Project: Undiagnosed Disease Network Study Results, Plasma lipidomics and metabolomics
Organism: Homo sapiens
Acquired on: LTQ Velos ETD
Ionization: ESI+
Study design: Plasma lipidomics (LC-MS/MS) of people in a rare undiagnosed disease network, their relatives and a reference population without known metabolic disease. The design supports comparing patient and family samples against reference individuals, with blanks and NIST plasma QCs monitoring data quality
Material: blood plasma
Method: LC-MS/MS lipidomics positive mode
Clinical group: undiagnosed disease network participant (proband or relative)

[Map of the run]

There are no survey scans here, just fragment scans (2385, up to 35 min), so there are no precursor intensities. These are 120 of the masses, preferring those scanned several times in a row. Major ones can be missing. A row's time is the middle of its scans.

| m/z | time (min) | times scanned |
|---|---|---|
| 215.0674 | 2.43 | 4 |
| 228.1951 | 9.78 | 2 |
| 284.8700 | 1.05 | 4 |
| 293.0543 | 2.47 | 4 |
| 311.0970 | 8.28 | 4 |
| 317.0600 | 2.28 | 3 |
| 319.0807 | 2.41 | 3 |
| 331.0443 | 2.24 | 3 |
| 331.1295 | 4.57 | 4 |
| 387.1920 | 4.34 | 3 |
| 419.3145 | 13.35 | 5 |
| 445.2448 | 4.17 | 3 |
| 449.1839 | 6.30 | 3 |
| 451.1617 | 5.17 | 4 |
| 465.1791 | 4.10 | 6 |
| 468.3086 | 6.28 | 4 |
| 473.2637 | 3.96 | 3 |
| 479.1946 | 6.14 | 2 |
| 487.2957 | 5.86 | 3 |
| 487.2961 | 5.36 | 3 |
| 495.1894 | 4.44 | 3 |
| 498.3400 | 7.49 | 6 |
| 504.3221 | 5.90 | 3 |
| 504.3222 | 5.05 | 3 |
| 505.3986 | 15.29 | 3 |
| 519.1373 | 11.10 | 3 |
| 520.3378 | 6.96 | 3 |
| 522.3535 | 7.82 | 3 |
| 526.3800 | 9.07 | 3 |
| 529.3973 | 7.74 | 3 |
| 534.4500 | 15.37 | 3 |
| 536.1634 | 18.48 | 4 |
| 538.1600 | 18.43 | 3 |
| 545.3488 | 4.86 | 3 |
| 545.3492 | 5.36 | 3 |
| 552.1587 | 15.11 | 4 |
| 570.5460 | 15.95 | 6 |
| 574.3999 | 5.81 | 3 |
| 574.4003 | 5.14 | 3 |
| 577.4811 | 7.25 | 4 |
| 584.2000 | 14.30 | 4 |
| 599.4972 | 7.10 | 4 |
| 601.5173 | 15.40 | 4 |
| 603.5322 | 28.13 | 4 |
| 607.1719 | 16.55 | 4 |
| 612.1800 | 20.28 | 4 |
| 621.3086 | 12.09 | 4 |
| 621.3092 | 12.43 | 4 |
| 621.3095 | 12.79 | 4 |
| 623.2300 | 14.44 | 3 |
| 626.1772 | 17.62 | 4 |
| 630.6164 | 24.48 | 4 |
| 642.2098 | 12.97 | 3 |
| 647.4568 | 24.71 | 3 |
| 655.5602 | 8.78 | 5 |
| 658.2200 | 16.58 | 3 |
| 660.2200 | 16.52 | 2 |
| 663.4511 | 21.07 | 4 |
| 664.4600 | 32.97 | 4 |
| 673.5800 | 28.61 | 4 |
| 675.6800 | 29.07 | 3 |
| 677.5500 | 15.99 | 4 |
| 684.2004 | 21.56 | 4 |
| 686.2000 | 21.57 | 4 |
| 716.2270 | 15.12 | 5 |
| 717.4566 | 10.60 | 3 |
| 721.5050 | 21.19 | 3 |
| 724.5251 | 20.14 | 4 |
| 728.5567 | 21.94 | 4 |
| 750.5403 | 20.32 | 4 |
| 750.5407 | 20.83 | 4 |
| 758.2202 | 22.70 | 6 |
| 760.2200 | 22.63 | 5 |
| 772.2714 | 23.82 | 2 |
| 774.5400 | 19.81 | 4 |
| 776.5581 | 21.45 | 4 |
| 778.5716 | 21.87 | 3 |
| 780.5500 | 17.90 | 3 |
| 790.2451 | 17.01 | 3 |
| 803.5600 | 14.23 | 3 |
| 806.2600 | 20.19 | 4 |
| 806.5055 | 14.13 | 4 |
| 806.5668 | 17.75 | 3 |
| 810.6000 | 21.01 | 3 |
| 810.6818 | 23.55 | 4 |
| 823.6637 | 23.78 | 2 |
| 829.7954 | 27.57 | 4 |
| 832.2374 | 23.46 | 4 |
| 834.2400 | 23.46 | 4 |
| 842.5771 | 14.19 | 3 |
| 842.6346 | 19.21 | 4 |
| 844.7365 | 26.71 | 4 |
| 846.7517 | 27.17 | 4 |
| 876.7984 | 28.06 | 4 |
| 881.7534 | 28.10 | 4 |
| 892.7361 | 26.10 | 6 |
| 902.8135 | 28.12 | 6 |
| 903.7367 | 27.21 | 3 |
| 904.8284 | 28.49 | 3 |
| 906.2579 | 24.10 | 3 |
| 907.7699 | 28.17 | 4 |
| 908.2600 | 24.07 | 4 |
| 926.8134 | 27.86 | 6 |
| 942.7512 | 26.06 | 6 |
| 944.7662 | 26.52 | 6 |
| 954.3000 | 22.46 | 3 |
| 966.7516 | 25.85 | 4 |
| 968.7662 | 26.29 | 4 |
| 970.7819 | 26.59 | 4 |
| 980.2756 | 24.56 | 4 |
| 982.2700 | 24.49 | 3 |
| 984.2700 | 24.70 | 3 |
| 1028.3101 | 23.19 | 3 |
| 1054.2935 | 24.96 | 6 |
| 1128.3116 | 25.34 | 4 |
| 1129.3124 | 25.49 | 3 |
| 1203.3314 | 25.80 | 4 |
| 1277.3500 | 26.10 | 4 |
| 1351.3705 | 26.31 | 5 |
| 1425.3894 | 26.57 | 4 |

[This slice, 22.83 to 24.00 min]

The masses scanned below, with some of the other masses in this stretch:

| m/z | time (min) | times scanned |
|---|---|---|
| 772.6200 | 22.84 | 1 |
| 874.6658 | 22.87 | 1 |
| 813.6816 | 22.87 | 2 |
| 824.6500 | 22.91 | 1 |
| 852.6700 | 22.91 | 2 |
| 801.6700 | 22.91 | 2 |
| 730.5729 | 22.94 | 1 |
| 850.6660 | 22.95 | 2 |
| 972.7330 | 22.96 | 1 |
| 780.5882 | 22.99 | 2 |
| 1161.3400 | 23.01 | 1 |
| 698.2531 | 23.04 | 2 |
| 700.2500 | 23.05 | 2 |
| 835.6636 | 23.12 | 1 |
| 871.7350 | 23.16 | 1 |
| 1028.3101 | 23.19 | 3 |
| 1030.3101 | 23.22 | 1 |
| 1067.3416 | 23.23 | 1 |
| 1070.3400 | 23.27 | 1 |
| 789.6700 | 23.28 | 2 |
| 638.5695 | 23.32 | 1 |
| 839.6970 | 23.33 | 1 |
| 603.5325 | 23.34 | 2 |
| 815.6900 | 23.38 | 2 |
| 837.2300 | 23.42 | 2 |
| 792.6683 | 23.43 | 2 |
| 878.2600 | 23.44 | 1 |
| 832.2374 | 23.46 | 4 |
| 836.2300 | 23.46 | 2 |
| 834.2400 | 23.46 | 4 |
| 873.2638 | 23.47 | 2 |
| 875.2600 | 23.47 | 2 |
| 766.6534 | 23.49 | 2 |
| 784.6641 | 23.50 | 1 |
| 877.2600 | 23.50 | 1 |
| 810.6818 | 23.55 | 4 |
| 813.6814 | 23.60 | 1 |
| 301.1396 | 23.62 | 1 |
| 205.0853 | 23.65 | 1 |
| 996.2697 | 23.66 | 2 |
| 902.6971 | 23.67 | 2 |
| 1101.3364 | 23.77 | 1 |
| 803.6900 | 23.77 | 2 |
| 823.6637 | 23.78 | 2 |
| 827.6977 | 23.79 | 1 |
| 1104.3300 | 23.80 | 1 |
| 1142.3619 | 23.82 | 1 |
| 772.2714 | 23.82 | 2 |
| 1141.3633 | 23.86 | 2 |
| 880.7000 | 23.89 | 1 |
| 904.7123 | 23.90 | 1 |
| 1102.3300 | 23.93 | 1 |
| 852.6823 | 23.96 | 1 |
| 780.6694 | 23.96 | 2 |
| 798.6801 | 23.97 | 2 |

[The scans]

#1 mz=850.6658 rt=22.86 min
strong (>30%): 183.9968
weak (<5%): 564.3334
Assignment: Best ion formula, uncertain: C50H93NO7P+. A better scan would help confirm this. Some main peaks are unassigned, so the spectrum may be mixed.

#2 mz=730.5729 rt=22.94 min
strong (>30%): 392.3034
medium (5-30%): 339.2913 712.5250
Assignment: Best ion formula, uncertain: C41H81NO7P+. Likely class: Glycerophospholipids.
Peak formulas, by exact mass:
- 339.2913: C24H37N+•

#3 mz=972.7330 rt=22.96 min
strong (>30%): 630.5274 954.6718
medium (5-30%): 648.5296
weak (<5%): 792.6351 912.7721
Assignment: Best ion formula, uncertain: C54H102NO13+. A better scan would help confirm this. Some main peaks are unassigned, so the spectrum may be mixed.

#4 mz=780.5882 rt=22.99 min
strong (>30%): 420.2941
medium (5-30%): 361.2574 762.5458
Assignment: Best ion formula, uncertain: C45H83NO7P+.

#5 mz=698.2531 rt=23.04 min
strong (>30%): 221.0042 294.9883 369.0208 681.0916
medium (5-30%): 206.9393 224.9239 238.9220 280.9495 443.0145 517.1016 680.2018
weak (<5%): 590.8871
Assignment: Likely siloxane background ion. A better scan would help confirm this.

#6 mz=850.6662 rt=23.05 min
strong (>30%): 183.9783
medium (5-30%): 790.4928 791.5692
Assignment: C50H93NO7P+; most likely C50H92NO7P as [M+H]+. No structure assigned. A better scan would help confirm this.

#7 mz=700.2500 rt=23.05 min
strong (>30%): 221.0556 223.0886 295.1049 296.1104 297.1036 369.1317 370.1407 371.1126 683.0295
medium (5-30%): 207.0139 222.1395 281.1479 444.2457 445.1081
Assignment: Likely siloxane background ion. A better scan would help confirm this.

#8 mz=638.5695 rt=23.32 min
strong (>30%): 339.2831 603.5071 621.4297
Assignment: Best ion formula, uncertain: C39H76NO5+. Some main peaks are unassigned, so the spectrum may be mixed.

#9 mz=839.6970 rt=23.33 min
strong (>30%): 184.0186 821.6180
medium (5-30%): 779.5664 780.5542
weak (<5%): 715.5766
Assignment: C49H96N2O6P+; most likely C49H95N2O6P as [M+H]+. No structure assigned. Likely class: Sphingolipids. A better scan would help confirm this.
Peak formulas, by exact mass:
- 715.5766: C40H80N2O6P+ loss of C9H16

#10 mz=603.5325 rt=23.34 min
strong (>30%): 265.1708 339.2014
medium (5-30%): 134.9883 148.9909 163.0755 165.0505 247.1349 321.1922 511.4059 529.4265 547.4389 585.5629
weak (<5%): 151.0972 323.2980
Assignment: Ion formula C39H71O4+; adduct and structure open. A better scan would help confirm this. Some main peaks are unassigned, so the spectrum may be mixed.

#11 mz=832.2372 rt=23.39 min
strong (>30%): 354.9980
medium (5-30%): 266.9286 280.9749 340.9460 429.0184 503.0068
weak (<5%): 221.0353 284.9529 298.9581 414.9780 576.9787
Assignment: Likely siloxane background ion. A better scan would help confirm this.

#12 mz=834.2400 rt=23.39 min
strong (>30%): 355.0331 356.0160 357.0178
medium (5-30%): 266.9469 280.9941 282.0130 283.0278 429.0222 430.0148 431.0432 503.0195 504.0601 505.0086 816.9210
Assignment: Likely siloxane background ion. A better scan would help confirm this.

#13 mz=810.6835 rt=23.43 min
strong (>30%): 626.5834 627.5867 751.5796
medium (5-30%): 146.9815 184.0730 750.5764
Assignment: Best ion formula, uncertain: C48H92NO8+.

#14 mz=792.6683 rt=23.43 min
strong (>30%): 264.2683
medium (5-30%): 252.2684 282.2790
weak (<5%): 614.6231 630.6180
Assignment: Probably HexCer 42:2;O2, C48H91NO8, as [M+H-H2O]+.
Peak formulas, by exact mass:
- 252.2684: C17H34N+
- 264.2683: C18H34N+
- 282.2790: C18H36NO+
- 614.6231: C42H80NO+ loss of C6H10O6

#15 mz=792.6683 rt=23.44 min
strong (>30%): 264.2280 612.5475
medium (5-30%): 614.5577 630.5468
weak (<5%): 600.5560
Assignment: C48H90NO7+; most likely C48H91NO8 as [M+H-H2O]+. No structure assigned. A better scan would help confirm this.
Peak formulas, by exact mass:
- 600.5560: C36H74NO5+ loss of C12H16O2
- 612.5475: C41H72O3+•
- 630.5468: C40H72NO4+ loss of C8H18O3

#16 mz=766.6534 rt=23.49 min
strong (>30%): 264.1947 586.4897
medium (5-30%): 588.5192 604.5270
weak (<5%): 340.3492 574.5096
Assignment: Ion formula C46H88NO7+; adduct and structure open. A better scan would help confirm this.
Peak formulas, by exact mass:
- 264.1947: C16H26NO2+
- 588.5192: C34H70NO6+ loss of C12H18O
- 604.5270: C38H70NO4+ loss of C8H18O3

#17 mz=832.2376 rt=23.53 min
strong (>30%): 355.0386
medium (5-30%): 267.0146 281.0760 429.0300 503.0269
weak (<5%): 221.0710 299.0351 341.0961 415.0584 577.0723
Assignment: Likely siloxane background ion. A better scan would help confirm this.

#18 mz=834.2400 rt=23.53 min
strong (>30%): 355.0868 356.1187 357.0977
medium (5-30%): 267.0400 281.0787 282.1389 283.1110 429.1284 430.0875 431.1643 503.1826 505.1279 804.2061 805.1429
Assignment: Likely siloxane background ion. A better scan would help confirm this.

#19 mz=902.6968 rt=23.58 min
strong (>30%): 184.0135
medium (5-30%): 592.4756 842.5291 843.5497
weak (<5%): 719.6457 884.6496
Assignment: Best ion formula, uncertain: C54H97NO7P+. A better scan would help confirm this.

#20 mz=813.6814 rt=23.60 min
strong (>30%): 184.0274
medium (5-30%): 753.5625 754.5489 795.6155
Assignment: Probably SM 42:2;O2, C47H93N2O6P, as [M+H]+. A better scan would help confirm this.

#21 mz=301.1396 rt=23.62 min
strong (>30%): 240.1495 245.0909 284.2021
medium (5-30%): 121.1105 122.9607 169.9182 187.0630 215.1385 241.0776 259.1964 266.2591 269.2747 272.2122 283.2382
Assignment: Ion formula C16H22NaO4+; adduct and structure open. Another ion of the same compound would help confirm this.

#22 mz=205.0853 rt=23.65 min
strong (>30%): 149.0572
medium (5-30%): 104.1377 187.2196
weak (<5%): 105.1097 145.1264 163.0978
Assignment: Best ion formula, uncertain: C12H13O3+. A better scan would help confirm this. Some main peaks are unassigned, so the spectrum may be mixed.

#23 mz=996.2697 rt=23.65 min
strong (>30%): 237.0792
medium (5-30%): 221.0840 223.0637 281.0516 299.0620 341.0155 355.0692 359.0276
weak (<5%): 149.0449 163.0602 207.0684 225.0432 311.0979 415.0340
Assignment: Likely siloxane background ion.

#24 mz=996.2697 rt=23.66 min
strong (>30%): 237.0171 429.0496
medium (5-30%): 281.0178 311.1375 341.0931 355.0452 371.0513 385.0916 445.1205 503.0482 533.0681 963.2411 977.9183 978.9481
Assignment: Likely siloxane background ion. A better scan would help confirm this.

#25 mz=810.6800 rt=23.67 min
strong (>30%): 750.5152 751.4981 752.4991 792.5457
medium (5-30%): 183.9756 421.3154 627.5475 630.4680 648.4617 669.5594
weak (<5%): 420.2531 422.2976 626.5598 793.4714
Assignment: Best ion formula, uncertain: C48H92NO8+. A better scan would help confirm this. Some main peaks are unassigned, so the spectrum may be mixed.

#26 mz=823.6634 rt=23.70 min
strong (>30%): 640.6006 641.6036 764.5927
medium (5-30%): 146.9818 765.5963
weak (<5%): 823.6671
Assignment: C46H93N2NaO6P+; most likely C46H93N2O6P as [M+Na]+. No structure assigned. Likely class: Sphingolipids.
Peak formulas, by exact mass:
- 146.9818: C2H5NaO4P+
- 764.5927: C43H84NNaO6P+ loss of C3H9N
- 823.6671: C46H93N2NaO6P+ (precursor)

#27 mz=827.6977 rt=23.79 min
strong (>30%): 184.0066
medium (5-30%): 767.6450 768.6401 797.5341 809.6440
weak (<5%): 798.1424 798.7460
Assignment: A weak lead: SM 43:2;O2, C48H95N2O6P, [M+H]+. A better scan would help confirm this.

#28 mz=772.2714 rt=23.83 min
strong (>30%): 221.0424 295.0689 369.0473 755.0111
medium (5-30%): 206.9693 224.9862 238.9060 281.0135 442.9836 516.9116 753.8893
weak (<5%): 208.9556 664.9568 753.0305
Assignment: Likely siloxane background ion. A better scan would help confirm this.

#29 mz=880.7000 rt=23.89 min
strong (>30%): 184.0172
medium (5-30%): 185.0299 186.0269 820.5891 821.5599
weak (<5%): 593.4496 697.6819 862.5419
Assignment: Best ion formula, uncertain: C52H97NO7P+. The selected precursor is its M+2 isotope peak.

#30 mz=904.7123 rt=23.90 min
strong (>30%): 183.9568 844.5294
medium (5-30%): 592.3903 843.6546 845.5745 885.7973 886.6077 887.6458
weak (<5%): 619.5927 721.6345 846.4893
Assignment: Best ion formula, uncertain: C54H99NO7P+. A better scan would help confirm this.

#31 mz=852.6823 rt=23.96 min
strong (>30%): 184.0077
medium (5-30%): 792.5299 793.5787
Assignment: Best ion formula, uncertain: C50H95NO7P+. A better scan would help confirm this.

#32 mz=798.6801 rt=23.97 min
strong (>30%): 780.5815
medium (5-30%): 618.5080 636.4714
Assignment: Ion formula C47H92NO8+; adduct and structure open. A better scan would help confirm this. Some main peaks are unassigned, so the spectrum may be mixed.

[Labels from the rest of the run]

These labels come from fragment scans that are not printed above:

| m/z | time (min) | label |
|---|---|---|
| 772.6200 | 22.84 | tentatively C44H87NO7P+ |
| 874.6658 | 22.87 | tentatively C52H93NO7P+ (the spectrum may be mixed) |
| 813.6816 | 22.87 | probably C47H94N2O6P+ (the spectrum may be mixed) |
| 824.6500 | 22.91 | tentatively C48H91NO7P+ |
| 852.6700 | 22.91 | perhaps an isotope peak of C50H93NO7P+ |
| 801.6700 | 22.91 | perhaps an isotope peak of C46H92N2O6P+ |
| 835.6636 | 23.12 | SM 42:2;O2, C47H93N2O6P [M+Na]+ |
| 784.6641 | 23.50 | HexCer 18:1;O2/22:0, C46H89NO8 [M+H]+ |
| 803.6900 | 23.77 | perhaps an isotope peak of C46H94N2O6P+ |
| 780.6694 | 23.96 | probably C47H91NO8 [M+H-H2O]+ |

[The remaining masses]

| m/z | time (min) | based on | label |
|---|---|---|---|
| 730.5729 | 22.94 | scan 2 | tentatively C41H81NO7P+ |
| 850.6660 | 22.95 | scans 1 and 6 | probably C50H92NO7P [M+H]+ |
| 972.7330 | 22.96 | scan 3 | tentatively C54H102NO13+ (the spectrum may be mixed) |
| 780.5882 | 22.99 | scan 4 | tentatively C45H83NO7P+ |
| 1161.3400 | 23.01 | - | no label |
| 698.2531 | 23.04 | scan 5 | probably a siloxane background ion |
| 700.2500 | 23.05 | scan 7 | probably a siloxane background ion |
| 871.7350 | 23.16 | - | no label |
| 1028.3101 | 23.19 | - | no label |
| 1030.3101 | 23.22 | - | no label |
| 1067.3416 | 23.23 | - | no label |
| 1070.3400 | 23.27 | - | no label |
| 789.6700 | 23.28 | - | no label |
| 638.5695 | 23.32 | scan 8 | tentatively C39H76NO5+ (the spectrum may be mixed) |
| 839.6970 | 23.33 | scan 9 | probably C49H95N2O6P [M+H]+ |
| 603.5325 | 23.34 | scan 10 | probably C39H71O4+ (the spectrum may be mixed) |
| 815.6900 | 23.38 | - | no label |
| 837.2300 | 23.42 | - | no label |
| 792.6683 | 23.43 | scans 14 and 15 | likely HexCer 42:2;O2, C48H91NO8 [M+H-H2O]+ |
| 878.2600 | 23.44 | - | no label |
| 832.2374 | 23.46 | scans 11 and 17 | probably a siloxane background ion |
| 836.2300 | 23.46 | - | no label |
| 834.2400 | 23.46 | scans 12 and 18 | probably a siloxane background ion |
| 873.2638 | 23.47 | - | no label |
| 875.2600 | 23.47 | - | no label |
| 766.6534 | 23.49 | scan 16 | probably C46H88NO7+ |
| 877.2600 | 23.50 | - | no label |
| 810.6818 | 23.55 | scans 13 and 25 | tentatively C48H92NO8+ |
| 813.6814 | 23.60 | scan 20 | likely SM 42:2;O2, C47H93N2O6P [M+H]+ |
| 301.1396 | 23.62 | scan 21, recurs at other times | probably C16H22NaO4+ (perhaps background, or a peak's tail) |
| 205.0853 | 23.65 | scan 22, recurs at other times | tentatively C12H13O3+ (the spectrum may be mixed) (perhaps background, or a peak's tail) |
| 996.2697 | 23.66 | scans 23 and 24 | probably a siloxane background ion |
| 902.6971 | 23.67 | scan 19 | tentatively C54H97NO7P+ |
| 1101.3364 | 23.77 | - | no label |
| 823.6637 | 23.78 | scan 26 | probably C46H93N2O6P [M+Na]+ |
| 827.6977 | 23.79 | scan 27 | tentatively SM 43:2;O2, C48H95N2O6P [M+H]+ |
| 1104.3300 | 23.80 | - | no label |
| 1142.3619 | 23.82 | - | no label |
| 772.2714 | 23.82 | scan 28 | probably a siloxane background ion |
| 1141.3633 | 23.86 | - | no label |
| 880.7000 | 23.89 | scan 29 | perhaps an isotope peak of C52H97NO7P+ |
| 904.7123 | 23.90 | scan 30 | tentatively C54H99NO7P+ |
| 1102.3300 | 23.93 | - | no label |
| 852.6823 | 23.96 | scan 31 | tentatively C50H95NO7P+ |
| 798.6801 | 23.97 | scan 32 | probably C47H92NO8+ (the spectrum may be mixed) |